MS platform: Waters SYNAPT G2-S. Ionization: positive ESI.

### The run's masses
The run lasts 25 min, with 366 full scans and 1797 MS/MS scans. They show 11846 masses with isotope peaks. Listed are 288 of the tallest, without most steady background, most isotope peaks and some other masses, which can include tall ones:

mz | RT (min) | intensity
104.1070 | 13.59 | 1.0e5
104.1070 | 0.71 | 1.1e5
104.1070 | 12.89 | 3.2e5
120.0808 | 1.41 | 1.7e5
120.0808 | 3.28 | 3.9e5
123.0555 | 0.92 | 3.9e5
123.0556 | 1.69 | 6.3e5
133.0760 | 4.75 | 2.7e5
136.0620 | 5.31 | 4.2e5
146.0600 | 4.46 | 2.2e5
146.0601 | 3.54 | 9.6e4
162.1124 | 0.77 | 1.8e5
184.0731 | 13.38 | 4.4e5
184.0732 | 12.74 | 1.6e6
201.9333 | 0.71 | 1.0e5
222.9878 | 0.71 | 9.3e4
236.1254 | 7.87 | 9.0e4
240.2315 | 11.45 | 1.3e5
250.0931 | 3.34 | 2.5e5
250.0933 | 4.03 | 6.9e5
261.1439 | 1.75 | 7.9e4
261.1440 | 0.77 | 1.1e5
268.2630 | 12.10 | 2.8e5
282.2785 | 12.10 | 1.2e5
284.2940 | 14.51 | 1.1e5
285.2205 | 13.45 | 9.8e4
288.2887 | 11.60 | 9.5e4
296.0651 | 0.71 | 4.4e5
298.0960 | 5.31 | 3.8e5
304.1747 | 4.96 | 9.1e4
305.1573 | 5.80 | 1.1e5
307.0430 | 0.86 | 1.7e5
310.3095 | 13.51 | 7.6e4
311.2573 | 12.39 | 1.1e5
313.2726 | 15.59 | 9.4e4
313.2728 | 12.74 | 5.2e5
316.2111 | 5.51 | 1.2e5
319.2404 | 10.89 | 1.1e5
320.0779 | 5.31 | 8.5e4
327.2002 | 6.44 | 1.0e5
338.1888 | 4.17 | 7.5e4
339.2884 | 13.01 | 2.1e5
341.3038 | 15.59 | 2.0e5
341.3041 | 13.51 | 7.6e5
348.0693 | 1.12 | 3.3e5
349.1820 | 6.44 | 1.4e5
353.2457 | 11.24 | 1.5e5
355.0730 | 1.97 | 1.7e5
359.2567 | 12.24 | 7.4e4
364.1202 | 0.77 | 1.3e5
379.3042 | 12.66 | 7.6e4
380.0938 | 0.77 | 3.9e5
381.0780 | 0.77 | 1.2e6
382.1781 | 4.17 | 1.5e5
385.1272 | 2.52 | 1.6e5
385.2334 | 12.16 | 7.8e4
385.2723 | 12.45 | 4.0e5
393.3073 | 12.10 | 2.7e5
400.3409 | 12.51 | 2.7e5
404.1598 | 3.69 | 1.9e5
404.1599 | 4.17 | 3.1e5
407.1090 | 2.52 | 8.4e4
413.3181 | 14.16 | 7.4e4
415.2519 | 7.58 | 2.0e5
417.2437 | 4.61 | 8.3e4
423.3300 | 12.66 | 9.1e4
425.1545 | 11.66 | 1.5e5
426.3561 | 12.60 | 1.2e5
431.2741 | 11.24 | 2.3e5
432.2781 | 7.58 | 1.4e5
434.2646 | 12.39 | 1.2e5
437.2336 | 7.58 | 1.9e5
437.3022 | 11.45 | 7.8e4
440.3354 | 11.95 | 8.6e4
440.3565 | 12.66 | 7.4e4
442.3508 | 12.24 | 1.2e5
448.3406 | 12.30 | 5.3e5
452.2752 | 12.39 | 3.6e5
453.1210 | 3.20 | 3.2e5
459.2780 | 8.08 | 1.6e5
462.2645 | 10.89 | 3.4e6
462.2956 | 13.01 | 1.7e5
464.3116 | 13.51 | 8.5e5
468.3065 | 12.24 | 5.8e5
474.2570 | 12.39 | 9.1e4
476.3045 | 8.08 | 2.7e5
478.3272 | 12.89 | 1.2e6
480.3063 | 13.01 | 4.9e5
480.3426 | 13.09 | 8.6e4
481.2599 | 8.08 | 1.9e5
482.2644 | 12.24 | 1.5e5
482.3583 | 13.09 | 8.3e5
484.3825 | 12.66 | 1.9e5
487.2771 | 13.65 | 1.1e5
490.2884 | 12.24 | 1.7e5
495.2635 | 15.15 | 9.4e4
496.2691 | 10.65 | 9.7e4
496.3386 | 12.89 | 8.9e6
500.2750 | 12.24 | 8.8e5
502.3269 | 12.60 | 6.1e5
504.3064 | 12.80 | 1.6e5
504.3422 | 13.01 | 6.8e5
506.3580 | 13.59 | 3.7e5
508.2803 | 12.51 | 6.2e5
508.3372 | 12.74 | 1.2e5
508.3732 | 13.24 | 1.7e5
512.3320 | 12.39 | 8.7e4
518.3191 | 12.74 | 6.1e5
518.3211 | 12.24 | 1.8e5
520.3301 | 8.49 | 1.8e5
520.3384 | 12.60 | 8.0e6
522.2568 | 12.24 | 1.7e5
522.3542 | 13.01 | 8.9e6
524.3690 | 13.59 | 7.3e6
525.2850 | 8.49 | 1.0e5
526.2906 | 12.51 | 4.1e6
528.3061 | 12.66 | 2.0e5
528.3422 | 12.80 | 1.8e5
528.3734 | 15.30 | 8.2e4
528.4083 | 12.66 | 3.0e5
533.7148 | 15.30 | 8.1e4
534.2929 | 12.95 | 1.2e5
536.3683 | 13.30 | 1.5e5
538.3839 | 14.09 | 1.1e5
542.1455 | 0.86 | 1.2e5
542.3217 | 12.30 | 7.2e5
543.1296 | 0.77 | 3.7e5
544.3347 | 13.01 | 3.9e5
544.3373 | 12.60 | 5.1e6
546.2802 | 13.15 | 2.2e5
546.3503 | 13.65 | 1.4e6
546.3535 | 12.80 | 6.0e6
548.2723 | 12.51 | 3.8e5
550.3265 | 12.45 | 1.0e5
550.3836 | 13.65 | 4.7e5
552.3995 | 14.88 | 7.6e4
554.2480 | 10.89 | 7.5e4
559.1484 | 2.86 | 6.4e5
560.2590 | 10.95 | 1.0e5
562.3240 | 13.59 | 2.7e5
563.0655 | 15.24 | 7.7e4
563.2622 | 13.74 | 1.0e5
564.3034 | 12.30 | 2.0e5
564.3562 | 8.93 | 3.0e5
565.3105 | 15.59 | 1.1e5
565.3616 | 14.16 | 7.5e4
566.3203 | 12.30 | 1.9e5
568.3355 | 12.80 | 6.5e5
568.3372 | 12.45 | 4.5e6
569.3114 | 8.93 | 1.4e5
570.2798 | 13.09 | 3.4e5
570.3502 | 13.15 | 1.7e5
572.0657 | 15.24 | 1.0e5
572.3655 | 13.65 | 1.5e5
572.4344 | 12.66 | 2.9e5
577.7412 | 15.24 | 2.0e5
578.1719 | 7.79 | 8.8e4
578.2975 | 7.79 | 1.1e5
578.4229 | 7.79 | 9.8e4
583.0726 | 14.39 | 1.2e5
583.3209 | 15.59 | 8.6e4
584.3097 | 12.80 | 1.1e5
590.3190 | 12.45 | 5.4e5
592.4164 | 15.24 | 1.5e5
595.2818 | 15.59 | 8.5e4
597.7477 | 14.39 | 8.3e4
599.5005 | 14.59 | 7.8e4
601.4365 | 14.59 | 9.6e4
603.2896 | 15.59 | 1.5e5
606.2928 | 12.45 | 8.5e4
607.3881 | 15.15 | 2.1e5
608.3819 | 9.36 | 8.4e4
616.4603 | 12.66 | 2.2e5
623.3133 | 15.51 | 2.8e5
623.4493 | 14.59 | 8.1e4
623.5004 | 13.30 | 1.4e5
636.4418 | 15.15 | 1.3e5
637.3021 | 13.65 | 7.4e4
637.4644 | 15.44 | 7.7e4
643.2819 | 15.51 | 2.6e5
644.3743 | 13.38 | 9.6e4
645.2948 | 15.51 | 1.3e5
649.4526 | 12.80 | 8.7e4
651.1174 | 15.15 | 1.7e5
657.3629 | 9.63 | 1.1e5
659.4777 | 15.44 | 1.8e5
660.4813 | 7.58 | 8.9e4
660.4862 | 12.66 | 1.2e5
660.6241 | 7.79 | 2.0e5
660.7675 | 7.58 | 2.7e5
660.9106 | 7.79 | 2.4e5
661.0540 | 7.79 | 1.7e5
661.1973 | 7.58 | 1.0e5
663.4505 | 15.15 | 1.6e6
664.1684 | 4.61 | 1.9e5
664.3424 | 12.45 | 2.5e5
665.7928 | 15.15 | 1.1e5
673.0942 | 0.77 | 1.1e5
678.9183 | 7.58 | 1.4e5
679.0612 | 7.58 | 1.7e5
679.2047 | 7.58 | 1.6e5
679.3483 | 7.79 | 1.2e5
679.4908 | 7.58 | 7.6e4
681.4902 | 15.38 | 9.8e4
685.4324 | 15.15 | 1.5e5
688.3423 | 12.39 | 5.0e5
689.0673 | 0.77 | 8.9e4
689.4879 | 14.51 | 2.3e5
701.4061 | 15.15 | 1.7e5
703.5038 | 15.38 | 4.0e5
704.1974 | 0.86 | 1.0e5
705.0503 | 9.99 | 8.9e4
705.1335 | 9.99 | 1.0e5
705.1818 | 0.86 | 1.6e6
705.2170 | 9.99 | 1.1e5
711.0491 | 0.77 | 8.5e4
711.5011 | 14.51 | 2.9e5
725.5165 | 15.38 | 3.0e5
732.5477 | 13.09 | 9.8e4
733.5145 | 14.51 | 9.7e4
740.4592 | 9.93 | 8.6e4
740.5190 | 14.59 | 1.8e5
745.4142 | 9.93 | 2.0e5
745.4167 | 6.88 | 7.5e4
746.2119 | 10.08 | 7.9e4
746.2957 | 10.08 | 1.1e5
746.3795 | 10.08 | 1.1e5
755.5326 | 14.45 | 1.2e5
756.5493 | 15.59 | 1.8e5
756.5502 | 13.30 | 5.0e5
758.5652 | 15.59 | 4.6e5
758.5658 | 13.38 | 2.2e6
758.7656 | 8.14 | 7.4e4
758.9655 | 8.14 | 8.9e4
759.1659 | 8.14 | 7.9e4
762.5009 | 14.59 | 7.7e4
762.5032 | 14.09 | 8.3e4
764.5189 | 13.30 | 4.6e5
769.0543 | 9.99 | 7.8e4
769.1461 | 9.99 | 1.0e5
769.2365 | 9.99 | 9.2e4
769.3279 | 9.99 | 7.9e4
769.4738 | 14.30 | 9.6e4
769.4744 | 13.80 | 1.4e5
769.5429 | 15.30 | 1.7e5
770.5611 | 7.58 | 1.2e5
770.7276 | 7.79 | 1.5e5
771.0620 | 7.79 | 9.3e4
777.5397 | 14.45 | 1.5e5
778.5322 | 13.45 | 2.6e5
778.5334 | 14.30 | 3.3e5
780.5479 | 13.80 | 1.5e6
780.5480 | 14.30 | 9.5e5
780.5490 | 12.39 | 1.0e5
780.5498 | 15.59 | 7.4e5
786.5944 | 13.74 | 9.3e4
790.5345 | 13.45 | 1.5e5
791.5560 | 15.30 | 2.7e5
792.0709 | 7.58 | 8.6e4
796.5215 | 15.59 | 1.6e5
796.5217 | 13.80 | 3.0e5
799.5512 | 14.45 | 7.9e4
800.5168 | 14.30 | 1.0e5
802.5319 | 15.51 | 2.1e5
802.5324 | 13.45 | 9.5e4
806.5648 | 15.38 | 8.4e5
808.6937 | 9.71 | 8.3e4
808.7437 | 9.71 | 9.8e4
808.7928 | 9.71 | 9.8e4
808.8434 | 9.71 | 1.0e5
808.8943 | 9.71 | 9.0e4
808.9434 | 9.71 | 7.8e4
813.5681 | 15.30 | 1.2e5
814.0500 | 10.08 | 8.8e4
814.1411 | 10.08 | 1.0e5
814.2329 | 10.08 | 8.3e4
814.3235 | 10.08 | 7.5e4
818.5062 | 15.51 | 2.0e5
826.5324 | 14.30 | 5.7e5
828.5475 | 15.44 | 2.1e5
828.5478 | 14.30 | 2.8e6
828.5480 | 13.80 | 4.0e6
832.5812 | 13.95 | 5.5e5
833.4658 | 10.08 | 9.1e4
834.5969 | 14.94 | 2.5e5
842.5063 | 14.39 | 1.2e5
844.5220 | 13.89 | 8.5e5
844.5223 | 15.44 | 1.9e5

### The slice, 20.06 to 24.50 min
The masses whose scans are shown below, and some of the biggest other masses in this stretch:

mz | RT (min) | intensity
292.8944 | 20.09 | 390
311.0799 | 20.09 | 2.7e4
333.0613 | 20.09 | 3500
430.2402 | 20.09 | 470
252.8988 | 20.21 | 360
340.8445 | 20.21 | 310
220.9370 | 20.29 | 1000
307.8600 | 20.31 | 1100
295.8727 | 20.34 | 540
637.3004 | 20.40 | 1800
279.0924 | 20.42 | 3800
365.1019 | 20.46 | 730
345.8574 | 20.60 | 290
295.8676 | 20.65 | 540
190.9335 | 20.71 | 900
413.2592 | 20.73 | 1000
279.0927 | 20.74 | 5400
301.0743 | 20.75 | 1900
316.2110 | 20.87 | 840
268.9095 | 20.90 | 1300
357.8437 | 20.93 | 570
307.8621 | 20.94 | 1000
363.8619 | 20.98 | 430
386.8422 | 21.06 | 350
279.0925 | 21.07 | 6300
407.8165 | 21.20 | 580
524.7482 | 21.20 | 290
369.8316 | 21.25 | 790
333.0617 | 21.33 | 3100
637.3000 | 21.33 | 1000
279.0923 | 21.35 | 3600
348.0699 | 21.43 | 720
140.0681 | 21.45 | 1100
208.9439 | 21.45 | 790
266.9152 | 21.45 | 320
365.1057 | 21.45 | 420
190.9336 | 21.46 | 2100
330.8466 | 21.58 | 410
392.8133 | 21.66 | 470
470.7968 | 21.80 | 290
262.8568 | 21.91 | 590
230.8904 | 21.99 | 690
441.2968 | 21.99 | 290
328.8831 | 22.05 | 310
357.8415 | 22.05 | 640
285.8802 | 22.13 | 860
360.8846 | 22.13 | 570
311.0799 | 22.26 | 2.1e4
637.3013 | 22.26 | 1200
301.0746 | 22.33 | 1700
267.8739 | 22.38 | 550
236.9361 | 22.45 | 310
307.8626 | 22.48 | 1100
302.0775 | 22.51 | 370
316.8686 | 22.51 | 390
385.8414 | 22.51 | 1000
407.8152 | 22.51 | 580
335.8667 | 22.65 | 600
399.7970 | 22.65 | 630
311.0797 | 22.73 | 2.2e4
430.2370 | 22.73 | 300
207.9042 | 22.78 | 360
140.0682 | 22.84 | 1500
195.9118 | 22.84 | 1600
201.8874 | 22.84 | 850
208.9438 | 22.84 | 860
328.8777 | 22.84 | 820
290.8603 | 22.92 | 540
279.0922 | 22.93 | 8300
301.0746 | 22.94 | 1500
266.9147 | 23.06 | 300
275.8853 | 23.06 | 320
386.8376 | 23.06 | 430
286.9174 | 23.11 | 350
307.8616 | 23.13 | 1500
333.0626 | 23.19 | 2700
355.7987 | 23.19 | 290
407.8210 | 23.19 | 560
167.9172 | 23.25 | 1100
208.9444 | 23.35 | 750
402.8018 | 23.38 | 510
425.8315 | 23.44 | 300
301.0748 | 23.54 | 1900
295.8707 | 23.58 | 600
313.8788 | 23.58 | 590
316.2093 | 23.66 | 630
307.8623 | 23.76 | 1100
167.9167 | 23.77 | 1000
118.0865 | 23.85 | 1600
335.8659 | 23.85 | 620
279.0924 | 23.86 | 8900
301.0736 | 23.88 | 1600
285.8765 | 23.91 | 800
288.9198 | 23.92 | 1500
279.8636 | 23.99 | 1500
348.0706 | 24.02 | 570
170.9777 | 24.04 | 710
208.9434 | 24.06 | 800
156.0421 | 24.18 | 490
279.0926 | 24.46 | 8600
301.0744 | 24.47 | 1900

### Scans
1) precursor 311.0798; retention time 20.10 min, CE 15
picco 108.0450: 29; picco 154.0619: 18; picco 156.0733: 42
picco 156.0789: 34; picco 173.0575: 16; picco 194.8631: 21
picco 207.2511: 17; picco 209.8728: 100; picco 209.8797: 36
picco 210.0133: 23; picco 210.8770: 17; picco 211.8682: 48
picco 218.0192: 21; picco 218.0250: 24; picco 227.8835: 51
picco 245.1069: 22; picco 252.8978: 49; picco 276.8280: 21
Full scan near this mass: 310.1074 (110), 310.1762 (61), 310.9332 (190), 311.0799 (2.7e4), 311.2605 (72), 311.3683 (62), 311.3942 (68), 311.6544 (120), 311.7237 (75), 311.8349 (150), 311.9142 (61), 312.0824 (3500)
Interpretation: Ion formula probably C12H15N4O4S+. Some main peaks are unassigned, so the spectrum may be mixed.

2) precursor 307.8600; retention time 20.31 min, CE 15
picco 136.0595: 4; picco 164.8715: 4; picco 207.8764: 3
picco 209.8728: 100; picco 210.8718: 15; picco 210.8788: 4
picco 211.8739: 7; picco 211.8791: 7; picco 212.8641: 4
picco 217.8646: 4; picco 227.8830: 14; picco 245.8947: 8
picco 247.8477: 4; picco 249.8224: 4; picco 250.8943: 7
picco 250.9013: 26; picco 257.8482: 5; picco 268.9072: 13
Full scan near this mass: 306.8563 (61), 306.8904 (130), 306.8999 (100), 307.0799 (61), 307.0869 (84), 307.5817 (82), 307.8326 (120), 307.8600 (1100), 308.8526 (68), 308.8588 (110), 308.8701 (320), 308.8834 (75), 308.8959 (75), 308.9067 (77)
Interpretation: Likely inorganic or metal-containing ion. Estimated probability 0.80.

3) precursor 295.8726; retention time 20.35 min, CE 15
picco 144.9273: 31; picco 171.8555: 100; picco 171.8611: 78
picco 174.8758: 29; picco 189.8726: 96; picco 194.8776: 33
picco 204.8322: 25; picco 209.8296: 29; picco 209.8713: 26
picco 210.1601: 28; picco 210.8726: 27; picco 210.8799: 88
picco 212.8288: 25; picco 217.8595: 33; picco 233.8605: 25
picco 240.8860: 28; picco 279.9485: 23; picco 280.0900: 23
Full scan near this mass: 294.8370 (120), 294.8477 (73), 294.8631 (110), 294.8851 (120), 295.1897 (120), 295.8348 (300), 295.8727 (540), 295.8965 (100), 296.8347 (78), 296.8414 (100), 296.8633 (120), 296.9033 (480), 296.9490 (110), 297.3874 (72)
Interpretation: No formula scored well. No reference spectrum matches. The spectrum may be mixed.

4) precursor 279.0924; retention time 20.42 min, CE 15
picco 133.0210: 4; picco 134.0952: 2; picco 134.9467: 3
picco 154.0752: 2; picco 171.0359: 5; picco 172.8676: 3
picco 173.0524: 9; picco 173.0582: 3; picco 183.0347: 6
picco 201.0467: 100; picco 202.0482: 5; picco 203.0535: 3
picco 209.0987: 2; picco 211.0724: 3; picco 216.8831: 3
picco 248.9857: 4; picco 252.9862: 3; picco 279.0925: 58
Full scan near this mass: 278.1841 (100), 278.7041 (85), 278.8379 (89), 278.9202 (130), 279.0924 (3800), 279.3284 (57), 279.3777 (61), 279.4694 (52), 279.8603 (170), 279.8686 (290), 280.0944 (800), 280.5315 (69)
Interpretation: Tentatively Triphenylphosphine oxide, O=P(c1ccccc1)(c1ccccc1)c1ccccc1 (C18H15OP, [M+H]+). A better scan would help confirm this. Estimated probability 0.52.
Chance of each structure for C18H15OP [M+H]+:
- Triphenylphosphine oxide, O=P(c1ccccc1)(c1ccccc1)c1ccccc1, p=0.52
- something else, p=0.48
Assigned peaks:
- 279.0925 precursor
- 201.0467 C12H10OP+ (C6H6 lost)

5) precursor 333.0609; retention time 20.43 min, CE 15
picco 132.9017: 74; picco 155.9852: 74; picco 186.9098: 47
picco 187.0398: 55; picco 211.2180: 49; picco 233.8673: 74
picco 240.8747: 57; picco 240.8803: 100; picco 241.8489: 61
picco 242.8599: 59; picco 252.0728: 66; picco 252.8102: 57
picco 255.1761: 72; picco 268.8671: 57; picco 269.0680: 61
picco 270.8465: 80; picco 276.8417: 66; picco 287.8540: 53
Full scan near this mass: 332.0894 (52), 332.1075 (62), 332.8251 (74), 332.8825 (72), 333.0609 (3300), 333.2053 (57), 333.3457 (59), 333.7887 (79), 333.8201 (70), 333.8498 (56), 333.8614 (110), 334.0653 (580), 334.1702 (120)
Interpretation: Ion formula probably C12H14N4NaO4S+. This ion alone may not settle the call. Some main peaks are unassigned, so the spectrum may be mixed.

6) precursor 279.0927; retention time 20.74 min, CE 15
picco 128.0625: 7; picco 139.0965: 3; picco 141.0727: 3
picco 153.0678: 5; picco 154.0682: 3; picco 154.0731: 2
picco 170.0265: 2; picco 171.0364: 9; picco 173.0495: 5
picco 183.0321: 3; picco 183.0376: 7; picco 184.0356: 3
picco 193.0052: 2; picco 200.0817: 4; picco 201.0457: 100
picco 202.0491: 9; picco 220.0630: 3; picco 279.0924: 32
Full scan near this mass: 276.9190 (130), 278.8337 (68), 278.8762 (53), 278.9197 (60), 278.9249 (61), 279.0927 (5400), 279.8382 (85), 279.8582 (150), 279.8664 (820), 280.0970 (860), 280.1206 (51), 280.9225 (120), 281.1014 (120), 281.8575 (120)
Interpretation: Tentatively Triphenylphosphine oxide, O=P(c1ccccc1)(c1ccccc1)c1ccccc1 (C18H15OP, [M+H]+). A better scan would help confirm this. Estimated probability 0.70.
Chance of each structure for C18H15OP [M+H]+:
- Triphenylphosphine oxide, O=P(c1ccccc1)(c1ccccc1)c1ccccc1, p=0.70
- something else, p=0.30
Assigned peaks:
- 279.0924 precursor
- 201.0457 C12H10OP+ (C6H6 lost)

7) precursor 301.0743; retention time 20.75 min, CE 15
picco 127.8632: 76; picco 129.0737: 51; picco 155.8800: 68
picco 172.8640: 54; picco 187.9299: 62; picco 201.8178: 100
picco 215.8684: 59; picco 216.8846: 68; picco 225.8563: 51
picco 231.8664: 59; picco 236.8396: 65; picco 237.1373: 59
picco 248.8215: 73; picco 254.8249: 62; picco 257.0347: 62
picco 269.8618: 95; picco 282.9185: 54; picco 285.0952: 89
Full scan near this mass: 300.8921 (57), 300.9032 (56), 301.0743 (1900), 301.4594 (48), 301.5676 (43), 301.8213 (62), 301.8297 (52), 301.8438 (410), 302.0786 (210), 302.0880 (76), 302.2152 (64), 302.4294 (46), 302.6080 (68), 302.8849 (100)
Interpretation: Ion formula probably C18H15NaOP+. This ion alone may not settle the call. Some main peaks are unassigned, so the spectrum may be mixed.

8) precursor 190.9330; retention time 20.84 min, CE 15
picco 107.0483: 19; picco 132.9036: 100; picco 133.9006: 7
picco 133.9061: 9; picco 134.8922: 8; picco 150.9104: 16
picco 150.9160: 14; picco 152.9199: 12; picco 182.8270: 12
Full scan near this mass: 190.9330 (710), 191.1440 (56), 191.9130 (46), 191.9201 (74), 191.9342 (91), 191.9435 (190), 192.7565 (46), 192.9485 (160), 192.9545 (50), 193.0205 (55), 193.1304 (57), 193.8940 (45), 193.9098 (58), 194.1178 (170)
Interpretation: Likely inorganic or metal-containing ion. Estimated probability 0.80.

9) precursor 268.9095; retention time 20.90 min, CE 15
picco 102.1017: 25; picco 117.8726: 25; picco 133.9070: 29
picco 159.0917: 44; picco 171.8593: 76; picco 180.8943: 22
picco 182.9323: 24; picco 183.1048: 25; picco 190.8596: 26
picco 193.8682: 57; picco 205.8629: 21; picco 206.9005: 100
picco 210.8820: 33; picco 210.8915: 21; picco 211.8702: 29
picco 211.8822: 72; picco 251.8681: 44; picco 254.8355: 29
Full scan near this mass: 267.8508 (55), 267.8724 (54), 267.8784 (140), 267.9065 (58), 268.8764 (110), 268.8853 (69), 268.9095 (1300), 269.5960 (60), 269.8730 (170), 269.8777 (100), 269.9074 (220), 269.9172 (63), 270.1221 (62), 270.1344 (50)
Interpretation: No formula scored well. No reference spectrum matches.

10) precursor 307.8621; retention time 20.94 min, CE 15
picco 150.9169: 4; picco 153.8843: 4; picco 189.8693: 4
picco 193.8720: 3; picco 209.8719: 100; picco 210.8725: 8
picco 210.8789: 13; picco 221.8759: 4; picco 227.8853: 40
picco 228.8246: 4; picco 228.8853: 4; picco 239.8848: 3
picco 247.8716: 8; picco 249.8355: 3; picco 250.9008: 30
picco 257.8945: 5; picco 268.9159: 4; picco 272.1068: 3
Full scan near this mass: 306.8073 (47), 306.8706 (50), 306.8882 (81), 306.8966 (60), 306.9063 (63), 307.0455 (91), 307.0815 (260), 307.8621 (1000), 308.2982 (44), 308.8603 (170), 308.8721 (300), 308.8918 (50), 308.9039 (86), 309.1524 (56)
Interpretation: Likely inorganic or metal-containing ion. Estimated probability 0.80.

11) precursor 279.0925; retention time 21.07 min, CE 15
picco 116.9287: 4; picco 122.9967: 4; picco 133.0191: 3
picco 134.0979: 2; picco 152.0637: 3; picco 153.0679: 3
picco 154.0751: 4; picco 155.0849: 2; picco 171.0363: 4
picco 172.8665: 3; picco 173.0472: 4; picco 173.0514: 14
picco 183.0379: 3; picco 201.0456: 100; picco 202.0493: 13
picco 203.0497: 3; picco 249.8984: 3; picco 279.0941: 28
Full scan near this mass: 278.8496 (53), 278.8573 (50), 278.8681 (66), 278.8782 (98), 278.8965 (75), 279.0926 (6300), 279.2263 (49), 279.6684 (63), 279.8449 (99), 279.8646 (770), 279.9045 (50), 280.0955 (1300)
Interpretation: Tentatively Triphenylphosphine oxide, O=P(c1ccccc1)(c1ccccc1)c1ccccc1 (C18H15OP, [M+H]+). Estimated probability 0.70. Likely class: Benzene and substituted derivatives. A better scan would help confirm this.
Chance of each structure for C18H15OP [M+H]+:
- Triphenylphosphine oxide, O=P(c1ccccc1)(c1ccccc1)c1ccccc1, p=0.70
- something else, p=0.30
Assigned peaks:
- 279.0941 precursor
- 201.0456 C12H10OP+ (C6H6 lost)

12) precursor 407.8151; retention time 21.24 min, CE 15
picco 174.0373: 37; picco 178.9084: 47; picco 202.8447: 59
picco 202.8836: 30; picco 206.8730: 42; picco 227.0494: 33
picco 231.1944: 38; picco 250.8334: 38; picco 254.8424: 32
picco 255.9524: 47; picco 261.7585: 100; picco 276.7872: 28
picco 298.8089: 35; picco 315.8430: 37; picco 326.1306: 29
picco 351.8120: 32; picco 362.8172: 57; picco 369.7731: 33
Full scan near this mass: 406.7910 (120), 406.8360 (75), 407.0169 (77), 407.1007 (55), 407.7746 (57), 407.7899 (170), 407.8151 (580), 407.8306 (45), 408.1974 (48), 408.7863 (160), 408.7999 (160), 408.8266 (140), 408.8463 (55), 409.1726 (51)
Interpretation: Neutral losses: C6H10O4 to 261.7585. No formula scored well. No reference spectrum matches. The spectrum may be mixed.

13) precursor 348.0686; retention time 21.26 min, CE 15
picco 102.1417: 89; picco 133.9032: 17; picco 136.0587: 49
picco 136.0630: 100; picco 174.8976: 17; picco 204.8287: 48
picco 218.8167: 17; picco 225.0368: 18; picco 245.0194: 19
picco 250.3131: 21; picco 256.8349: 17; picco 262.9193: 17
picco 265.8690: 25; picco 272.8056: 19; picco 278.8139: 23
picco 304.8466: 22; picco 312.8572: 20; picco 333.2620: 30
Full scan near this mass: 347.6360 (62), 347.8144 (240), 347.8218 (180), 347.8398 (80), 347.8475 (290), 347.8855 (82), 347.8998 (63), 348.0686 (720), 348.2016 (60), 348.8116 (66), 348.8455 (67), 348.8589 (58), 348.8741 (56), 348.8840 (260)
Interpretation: Tentatively adenosine 5'-monophosphate, Nc1ncnc2c1ncn2C1OC(COP(=O)(O)O)C(O)C1O or a related isomer (C10H14N5O7P, [M+H]+). Some main peaks are unassigned, so the spectrum may be mixed. The spectrum may be mixed.

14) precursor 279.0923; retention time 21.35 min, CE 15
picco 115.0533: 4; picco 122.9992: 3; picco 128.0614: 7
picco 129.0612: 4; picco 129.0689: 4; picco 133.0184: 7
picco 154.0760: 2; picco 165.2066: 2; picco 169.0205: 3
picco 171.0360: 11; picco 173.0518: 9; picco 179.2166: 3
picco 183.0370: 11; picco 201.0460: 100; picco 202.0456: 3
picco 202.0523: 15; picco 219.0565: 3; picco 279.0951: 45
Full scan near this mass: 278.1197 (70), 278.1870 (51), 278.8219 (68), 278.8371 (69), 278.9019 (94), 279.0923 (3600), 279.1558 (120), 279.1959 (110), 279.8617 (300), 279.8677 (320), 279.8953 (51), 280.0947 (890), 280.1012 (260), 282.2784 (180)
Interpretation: Tentatively Triphenylphosphine oxide, O=P(c1ccccc1)(c1ccccc1)c1ccccc1 (C18H15OP, [M+H]+). Estimated probability 0.70. Likely class: Benzene and substituted derivatives. A better scan would help confirm this.
Chance of each structure for C18H15OP [M+H]+:
- Triphenylphosphine oxide, O=P(c1ccccc1)(c1ccccc1)c1ccccc1, p=0.70
- something else, p=0.30
Assigned peaks:
- 279.0951 precursor
- 201.0460 C12H10OP+ (C6H6 lost)

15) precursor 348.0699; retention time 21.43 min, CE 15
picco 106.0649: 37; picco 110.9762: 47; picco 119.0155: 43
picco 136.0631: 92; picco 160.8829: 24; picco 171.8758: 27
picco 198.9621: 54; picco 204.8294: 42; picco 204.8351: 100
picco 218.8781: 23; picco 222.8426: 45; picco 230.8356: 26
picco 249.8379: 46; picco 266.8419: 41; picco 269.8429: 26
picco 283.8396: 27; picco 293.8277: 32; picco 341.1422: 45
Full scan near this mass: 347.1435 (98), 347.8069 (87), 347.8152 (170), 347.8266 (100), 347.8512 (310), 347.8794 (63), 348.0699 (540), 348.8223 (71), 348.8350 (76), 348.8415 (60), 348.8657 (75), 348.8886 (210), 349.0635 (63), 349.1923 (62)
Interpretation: Ion formula probably C10H15N5O7P+. A better scan would help confirm this. Some main peaks are unassigned, so the spectrum may be mixed. The spectrum may be mixed.

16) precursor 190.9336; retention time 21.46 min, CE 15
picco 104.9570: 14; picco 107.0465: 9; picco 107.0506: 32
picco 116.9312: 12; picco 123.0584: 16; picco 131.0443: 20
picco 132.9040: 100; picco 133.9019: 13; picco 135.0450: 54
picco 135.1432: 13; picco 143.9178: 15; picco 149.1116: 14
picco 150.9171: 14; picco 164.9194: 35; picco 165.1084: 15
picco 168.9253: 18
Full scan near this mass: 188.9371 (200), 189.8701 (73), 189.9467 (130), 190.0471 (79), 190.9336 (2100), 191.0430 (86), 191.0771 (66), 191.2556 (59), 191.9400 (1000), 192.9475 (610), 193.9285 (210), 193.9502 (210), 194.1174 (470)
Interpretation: Likely inorganic or metal-containing ion. A better scan would help confirm this. Estimated probability 0.78.

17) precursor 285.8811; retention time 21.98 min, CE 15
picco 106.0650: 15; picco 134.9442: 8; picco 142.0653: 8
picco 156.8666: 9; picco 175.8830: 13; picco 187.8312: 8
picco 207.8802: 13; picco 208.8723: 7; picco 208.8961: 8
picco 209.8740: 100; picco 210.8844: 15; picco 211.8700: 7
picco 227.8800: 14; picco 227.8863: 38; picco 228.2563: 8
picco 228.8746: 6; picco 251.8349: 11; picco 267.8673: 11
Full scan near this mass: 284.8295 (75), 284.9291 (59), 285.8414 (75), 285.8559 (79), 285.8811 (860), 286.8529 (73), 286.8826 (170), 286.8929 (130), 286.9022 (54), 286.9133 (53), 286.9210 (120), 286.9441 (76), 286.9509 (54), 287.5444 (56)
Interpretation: No formula scored well. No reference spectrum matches.

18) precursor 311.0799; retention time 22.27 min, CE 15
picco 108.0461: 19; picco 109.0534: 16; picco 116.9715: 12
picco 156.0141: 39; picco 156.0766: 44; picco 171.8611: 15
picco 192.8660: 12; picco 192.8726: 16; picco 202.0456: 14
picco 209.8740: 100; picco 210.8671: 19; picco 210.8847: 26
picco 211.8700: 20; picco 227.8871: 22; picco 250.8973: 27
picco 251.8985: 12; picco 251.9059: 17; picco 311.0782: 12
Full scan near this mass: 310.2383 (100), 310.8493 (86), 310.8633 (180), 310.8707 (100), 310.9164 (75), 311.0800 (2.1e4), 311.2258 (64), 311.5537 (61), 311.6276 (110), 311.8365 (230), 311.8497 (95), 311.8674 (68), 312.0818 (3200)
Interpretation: Ion formula probably C12H15N4O4S+. Some main peaks are unassigned, so the spectrum may be mixed.

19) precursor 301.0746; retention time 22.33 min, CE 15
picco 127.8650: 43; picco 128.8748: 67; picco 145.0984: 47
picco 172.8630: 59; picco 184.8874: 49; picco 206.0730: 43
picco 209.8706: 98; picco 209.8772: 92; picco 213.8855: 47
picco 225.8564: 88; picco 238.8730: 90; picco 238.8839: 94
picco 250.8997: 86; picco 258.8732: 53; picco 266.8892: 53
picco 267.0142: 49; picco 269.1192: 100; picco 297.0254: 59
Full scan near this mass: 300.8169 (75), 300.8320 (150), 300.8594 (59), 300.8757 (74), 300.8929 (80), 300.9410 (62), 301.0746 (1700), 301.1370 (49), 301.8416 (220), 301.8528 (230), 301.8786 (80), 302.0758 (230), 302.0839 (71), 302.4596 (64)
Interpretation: Ion formula probably C18H15NaOP+. This ion alone may not settle the call. Some main peaks are unassigned, so the spectrum may be mixed.

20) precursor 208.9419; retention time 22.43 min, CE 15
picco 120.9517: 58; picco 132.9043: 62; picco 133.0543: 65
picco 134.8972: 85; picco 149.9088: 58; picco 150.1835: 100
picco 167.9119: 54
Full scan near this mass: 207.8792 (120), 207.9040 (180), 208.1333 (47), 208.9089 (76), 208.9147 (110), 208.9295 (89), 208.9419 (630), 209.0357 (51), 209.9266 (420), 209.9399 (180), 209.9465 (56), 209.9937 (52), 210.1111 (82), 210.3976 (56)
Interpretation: Likely inorganic or metal-containing ion. A better scan would help confirm this. Estimated probability 0.78. The spectrum may be mixed.

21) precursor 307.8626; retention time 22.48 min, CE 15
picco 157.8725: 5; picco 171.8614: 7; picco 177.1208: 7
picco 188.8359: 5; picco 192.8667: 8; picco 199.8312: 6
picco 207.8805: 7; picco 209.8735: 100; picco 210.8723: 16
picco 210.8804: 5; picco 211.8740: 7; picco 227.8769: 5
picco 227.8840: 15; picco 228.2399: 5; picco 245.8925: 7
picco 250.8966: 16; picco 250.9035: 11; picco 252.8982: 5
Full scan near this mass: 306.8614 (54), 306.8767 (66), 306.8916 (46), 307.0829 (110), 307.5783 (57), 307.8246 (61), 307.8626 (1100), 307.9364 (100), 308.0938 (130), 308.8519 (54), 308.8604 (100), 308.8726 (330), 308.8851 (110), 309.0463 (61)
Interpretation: Likely inorganic or metal-containing ion. A better scan would help confirm this. Estimated probability 0.76.

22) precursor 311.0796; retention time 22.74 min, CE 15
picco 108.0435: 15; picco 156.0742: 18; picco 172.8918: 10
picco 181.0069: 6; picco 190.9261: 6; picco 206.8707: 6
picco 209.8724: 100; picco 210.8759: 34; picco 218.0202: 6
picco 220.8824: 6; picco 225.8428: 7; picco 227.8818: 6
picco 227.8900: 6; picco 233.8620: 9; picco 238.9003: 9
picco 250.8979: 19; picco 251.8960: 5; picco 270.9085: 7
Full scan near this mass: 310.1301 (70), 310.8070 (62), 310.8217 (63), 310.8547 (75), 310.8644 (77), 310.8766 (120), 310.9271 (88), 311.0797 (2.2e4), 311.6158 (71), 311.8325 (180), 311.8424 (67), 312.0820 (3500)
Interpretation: Ion formula probably C12H15N4O4S+. The call may need more than this one scan. Some main peaks are unassigned, so the spectrum may be mixed.

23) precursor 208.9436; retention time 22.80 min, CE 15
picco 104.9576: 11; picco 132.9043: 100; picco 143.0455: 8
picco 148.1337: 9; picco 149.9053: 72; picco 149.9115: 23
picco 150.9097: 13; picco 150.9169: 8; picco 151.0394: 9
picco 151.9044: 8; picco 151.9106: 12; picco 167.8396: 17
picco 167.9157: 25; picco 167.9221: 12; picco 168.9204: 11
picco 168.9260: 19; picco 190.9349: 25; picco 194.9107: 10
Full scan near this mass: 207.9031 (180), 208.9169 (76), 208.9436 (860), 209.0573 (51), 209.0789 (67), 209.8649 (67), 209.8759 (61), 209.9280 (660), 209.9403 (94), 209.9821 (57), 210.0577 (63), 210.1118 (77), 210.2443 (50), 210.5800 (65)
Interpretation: Likely inorganic or metal-containing ion. A better scan would help confirm this. Estimated probability 0.78.

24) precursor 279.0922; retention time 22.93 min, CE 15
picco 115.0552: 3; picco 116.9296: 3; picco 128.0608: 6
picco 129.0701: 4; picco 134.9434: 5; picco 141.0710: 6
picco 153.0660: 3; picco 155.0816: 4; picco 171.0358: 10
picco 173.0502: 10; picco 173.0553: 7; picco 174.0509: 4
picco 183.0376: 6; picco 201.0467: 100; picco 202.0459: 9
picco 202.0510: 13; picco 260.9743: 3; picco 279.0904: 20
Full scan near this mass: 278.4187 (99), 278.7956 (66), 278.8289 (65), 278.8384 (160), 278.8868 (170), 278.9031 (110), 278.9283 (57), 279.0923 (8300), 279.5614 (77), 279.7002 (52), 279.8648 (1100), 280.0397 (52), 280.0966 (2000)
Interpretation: Tentatively Triphenylphosphine oxide, O=P(c1ccccc1)(c1ccccc1)c1ccccc1 (C18H15OP, [M+H]+). Estimated probability 0.52. Likely class: Benzene and substituted derivatives. A better scan would help confirm this.
Chance of each structure for C18H15OP [M+H]+:
- Triphenylphosphine oxide, O=P(c1ccccc1)(c1ccccc1)c1ccccc1, p=0.52
- something else, p=0.48
Assigned peaks:
- 279.0904 precursor
- 201.0467 C12H10OP+ (C6H6 lost)

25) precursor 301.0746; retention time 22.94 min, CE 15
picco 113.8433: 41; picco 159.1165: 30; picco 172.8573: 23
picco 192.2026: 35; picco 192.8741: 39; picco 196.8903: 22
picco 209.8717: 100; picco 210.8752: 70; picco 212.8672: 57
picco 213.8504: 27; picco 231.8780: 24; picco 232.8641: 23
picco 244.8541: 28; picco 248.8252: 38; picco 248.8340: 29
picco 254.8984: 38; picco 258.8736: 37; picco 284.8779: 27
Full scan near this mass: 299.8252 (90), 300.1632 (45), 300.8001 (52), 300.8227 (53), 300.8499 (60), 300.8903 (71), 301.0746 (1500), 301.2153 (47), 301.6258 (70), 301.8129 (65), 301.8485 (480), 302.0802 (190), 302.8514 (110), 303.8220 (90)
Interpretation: The ion is C18H15NaOP+. This ion alone may not settle the call. Some main peaks are unassigned, so the spectrum may be mixed.

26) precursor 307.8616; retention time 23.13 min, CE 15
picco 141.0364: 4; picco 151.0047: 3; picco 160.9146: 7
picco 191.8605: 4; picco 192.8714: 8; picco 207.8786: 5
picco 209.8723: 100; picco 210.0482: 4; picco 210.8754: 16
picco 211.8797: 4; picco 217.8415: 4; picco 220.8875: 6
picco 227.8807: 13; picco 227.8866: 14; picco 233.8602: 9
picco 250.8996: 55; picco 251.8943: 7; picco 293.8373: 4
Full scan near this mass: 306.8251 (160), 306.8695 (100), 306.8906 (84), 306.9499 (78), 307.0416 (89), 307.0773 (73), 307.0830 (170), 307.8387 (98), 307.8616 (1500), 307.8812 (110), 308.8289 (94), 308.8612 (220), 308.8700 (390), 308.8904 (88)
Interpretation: Likely inorganic or metal-containing ion. Estimated probability 0.80.

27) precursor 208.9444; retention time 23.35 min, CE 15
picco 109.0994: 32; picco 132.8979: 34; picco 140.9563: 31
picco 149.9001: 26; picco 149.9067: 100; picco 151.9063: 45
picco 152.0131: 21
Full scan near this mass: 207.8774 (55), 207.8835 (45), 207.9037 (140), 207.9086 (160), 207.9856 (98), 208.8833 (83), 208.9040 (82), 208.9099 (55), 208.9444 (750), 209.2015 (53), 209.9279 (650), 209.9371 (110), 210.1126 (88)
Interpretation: Likely inorganic or metal-containing ion. A better scan would help confirm this. Estimated probability 0.77.

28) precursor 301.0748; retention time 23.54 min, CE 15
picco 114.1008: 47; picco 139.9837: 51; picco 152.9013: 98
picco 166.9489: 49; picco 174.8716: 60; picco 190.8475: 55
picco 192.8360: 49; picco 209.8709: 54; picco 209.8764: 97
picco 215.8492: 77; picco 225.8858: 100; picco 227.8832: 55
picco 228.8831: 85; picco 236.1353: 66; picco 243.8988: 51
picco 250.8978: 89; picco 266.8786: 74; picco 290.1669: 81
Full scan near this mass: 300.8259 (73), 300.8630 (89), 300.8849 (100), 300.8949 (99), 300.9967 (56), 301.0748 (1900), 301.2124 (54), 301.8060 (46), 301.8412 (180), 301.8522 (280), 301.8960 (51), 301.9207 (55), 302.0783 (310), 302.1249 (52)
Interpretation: Ion formula probably C18H15NaOP+. This ion alone may not settle the call. Some main peaks are unassigned, so the spectrum may be mixed.

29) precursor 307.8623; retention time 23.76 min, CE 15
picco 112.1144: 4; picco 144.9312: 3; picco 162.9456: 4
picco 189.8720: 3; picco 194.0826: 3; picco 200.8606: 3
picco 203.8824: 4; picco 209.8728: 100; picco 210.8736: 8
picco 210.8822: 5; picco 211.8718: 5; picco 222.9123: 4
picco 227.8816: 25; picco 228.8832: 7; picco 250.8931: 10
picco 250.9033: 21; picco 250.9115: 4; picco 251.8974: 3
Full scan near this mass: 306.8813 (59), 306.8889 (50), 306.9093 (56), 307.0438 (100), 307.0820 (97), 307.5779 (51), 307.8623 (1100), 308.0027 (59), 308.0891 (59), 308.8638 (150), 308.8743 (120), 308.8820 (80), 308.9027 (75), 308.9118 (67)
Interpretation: Likely inorganic or metal-containing ion. A better scan would help confirm this. Estimated probability 0.76.

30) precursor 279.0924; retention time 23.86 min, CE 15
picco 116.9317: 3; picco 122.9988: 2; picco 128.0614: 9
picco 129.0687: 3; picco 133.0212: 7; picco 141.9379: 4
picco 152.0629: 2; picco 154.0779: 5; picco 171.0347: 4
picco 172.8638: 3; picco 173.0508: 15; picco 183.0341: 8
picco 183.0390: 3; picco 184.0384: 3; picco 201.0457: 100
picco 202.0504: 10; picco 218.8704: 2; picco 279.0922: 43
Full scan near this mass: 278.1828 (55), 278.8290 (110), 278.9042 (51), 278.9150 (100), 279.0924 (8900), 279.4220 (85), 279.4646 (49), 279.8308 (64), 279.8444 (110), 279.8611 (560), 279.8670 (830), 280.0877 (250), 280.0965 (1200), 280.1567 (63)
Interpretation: Tentatively Triphenylphosphine oxide, O=P(c1ccccc1)(c1ccccc1)c1ccccc1 (C18H15OP, [M+H]+). Estimated probability 0.58. Likely class: Benzene and substituted derivatives. A better scan would help confirm this.
Chance of each structure for C18H15OP [M+H]+:
- Triphenylphosphine oxide, O=P(c1ccccc1)(c1ccccc1)c1ccccc1, p=0.58
- something else, p=0.42
Assigned peaks:
- 279.0922 precursor
- 201.0457 C12H10OP+ (C6H6 lost)

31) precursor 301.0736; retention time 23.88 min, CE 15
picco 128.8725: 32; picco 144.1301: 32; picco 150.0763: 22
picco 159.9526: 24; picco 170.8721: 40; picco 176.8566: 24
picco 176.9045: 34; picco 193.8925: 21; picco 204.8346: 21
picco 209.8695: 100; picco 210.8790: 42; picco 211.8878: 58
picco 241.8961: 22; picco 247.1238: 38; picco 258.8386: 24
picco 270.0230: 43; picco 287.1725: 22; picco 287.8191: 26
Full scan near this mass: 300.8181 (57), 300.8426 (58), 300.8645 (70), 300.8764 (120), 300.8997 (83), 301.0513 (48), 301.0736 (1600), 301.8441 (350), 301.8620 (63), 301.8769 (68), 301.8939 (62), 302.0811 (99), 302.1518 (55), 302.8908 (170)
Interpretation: The ion is C18H15NaOP+. This ion alone may not settle the call. Some main peaks are unassigned, so the spectrum may be mixed.

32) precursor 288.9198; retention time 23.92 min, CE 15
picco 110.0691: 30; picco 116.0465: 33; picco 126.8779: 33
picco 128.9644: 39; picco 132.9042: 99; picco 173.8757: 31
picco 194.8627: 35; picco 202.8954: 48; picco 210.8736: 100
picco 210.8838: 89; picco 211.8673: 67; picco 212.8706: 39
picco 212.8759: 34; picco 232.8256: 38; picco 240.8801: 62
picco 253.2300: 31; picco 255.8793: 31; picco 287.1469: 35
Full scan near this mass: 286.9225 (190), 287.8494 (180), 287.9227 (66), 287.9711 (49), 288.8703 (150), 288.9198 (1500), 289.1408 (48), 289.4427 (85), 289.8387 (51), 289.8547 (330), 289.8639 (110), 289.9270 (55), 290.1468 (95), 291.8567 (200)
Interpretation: Neutral losses: C6H6 to 210.8736. No formula scored well. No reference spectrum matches.

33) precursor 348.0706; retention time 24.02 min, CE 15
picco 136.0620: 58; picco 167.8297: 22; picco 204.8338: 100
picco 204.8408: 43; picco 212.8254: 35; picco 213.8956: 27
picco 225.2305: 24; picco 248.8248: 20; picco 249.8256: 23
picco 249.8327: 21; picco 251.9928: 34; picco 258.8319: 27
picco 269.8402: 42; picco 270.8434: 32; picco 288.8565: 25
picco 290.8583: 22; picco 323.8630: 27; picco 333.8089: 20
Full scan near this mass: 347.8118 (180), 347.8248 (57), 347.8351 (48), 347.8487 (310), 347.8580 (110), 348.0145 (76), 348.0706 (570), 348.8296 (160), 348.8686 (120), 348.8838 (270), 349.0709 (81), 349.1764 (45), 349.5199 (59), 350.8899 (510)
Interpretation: Ion formula probably C10H15N5O7P+. A better scan would help confirm this. Some main peaks are unassigned, so the spectrum may be mixed. The spectrum may be mixed.

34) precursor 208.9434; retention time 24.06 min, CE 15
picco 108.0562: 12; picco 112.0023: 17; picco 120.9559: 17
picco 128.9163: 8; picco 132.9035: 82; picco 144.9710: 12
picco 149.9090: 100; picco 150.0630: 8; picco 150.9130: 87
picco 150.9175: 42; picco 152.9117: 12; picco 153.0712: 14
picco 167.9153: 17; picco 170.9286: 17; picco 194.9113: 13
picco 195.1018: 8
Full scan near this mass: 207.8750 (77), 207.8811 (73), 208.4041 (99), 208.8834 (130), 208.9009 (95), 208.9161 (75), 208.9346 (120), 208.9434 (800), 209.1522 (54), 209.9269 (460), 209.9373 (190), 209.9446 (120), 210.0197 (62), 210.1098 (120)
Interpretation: Likely inorganic or metal-containing ion. Estimated probability 0.80. The spectrum may be mixed.

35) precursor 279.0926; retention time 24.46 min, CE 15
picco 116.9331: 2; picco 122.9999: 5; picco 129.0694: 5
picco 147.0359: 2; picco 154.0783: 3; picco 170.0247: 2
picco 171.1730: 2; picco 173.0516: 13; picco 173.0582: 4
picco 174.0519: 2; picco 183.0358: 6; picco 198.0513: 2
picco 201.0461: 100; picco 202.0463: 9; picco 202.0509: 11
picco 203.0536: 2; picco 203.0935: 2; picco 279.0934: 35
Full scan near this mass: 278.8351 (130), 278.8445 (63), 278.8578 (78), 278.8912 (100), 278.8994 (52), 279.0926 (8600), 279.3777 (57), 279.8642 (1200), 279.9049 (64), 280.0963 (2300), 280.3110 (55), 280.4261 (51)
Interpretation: Tentatively Triphenylphosphine oxide, O=P(c1ccccc1)(c1ccccc1)c1ccccc1 (C18H15OP, [M+H]+). Estimated probability 0.69.
Chance of each structure for C18H15OP [M+H]+:
- Triphenylphosphine oxide, O=P(c1ccccc1)(c1ccccc1)c1ccccc1, p=0.69
- something else, p=0.31
Assigned peaks:
- 279.0934 precursor
- 201.0461 C12H10OP+ (C6H6 lost)
- 122.9999 C6H4OP+

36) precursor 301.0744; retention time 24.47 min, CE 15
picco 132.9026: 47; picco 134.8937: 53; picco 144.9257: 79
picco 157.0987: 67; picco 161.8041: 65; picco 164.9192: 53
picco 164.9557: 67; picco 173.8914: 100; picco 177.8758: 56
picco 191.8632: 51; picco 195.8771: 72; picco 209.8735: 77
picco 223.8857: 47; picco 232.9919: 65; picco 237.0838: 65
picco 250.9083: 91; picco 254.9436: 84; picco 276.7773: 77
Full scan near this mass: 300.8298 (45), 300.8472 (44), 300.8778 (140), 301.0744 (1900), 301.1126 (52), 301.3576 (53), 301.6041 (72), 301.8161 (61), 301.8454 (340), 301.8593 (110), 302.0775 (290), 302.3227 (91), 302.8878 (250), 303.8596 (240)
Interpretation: The ion is C18H15NaOP+. This ion alone may not settle the call. Some main peaks are unassigned, so the spectrum may be mixed.

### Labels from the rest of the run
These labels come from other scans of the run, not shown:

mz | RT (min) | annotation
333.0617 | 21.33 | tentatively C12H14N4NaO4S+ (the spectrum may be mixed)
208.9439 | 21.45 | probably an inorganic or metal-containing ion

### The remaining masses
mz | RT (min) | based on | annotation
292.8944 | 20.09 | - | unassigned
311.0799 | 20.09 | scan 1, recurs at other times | tentatively C12H15N4O4S+ (the spectrum may be mixed) (perhaps background, or a peak's tail)
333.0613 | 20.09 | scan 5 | tentatively C12H14N4NaO4S+ (the spectrum may be mixed)
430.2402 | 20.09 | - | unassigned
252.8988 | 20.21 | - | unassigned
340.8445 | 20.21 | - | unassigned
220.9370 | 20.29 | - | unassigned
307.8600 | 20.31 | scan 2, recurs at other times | probably an inorganic or metal-containing ion (perhaps background, or a peak's tail)
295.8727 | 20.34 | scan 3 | unassigned
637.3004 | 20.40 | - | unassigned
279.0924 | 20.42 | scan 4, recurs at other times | tentatively Triphenylphosphine oxide, C18H15OP [M+H]+, usually a lab contaminant (perhaps background, or a peak's tail)
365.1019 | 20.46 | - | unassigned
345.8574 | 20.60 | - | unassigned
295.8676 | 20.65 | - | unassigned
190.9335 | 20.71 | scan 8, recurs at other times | probably an inorganic or metal-containing ion (perhaps background, or a peak's tail)
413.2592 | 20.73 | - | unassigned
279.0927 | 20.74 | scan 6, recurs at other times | tentatively Triphenylphosphine oxide, C18H15OP [M+H]+, usually a lab contaminant (perhaps background, or a peak's tail)
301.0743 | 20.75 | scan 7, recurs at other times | tentatively C18H15NaOP+ (the spectrum may be mixed) (perhaps background, or a peak's tail)
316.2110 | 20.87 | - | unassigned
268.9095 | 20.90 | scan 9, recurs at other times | unassigned (perhaps background, or a peak's tail)
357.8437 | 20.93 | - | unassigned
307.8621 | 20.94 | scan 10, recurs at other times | probably an inorganic or metal-containing ion (perhaps background, or a peak's tail)
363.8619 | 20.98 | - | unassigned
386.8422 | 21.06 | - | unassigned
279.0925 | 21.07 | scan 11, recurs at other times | tentatively Triphenylphosphine oxide, C18H15OP [M+H]+, usually a lab contaminant (perhaps background, or a peak's tail)
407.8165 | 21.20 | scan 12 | unassigned
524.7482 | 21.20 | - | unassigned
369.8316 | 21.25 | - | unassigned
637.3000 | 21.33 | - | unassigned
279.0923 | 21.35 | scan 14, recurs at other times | tentatively Triphenylphosphine oxide, C18H15OP [M+H]+, usually a lab contaminant (perhaps background, or a peak's tail)
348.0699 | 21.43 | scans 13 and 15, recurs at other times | tentatively adenosine 5'-monophosphate or an isomer, C10H14N5O7P [M+H]+ (the spectrum may be mixed) (perhaps background, or a peak's tail)
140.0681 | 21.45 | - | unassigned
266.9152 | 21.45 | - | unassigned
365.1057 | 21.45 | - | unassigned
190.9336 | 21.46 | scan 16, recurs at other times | probably an inorganic or metal-containing ion (perhaps background, or a peak's tail)
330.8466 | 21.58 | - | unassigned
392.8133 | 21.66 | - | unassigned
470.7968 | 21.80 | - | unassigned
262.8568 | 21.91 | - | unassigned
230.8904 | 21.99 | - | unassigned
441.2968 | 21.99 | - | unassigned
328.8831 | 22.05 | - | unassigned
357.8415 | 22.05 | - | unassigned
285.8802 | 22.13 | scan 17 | unassigned
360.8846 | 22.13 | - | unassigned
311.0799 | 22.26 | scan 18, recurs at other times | tentatively C12H15N4O4S+ (the spectrum may be mixed) (perhaps background, or a peak's tail)
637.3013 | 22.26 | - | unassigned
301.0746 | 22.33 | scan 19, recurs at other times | tentatively C18H15NaOP+ (the spectrum may be mixed) (perhaps background, or a peak's tail)
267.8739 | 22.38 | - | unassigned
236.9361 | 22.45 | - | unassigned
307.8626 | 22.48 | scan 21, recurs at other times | probably an inorganic or metal-containing ion (perhaps background, or a peak's tail)
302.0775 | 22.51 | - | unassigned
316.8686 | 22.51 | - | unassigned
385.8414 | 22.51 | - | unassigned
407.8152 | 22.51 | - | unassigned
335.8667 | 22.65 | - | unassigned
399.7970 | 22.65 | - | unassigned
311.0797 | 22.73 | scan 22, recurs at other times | tentatively C12H15N4O4S+ (the spectrum may be mixed) (perhaps background, or a peak's tail)
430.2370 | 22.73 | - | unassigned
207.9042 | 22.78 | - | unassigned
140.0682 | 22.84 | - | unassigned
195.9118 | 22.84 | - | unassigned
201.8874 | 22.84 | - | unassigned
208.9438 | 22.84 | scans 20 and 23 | probably an inorganic or metal-containing ion
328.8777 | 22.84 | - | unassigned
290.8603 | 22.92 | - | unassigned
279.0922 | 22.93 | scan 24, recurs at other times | tentatively Triphenylphosphine oxide, C18H15OP [M+H]+, usually a lab contaminant (perhaps background, or a peak's tail)
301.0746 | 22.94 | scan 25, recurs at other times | probably C18H15NaOP+ (the spectrum may be mixed) (perhaps background, or a peak's tail)
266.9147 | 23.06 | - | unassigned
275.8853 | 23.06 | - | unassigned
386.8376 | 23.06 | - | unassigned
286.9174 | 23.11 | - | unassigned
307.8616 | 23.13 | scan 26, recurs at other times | probably an inorganic or metal-containing ion (perhaps background, or a peak's tail)
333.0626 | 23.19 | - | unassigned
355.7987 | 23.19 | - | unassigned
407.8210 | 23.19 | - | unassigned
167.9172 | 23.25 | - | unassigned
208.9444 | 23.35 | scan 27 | probably an inorganic or metal-containing ion
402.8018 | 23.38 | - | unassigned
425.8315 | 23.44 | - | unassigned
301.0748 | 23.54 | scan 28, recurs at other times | tentatively C18H15NaOP+ (the spectrum may be mixed) (perhaps background, or a peak's tail)
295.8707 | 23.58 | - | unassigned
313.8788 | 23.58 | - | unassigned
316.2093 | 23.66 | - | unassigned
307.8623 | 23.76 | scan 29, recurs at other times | probably an inorganic or metal-containing ion (perhaps background, or a peak's tail)
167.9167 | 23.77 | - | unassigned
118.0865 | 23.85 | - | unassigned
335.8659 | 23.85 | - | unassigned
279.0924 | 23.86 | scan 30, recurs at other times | tentatively Triphenylphosphine oxide, C18H15OP [M+H]+, usually a lab contaminant (perhaps background, or a peak's tail)
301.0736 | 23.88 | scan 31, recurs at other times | probably C18H15NaOP+ (the spectrum may be mixed) (perhaps background, or a peak's tail)
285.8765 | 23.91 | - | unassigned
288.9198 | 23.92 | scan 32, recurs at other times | unassigned (perhaps background, or a peak's tail)
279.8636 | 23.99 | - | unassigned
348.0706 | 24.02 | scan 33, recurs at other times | tentatively C10H15N5O7P+ (the spectrum may be mixed) (perhaps background, or a peak's tail)
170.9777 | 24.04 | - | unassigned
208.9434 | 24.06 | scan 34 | probably an inorganic or metal-containing ion
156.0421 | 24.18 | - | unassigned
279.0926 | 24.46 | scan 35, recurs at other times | tentatively Triphenylphosphine oxide, C18H15OP [M+H]+, usually a lab contaminant (perhaps background, or a peak's tail)
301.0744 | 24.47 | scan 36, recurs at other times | probably C18H15NaOP+ (the spectrum may be mixed) (perhaps background, or a peak's tail)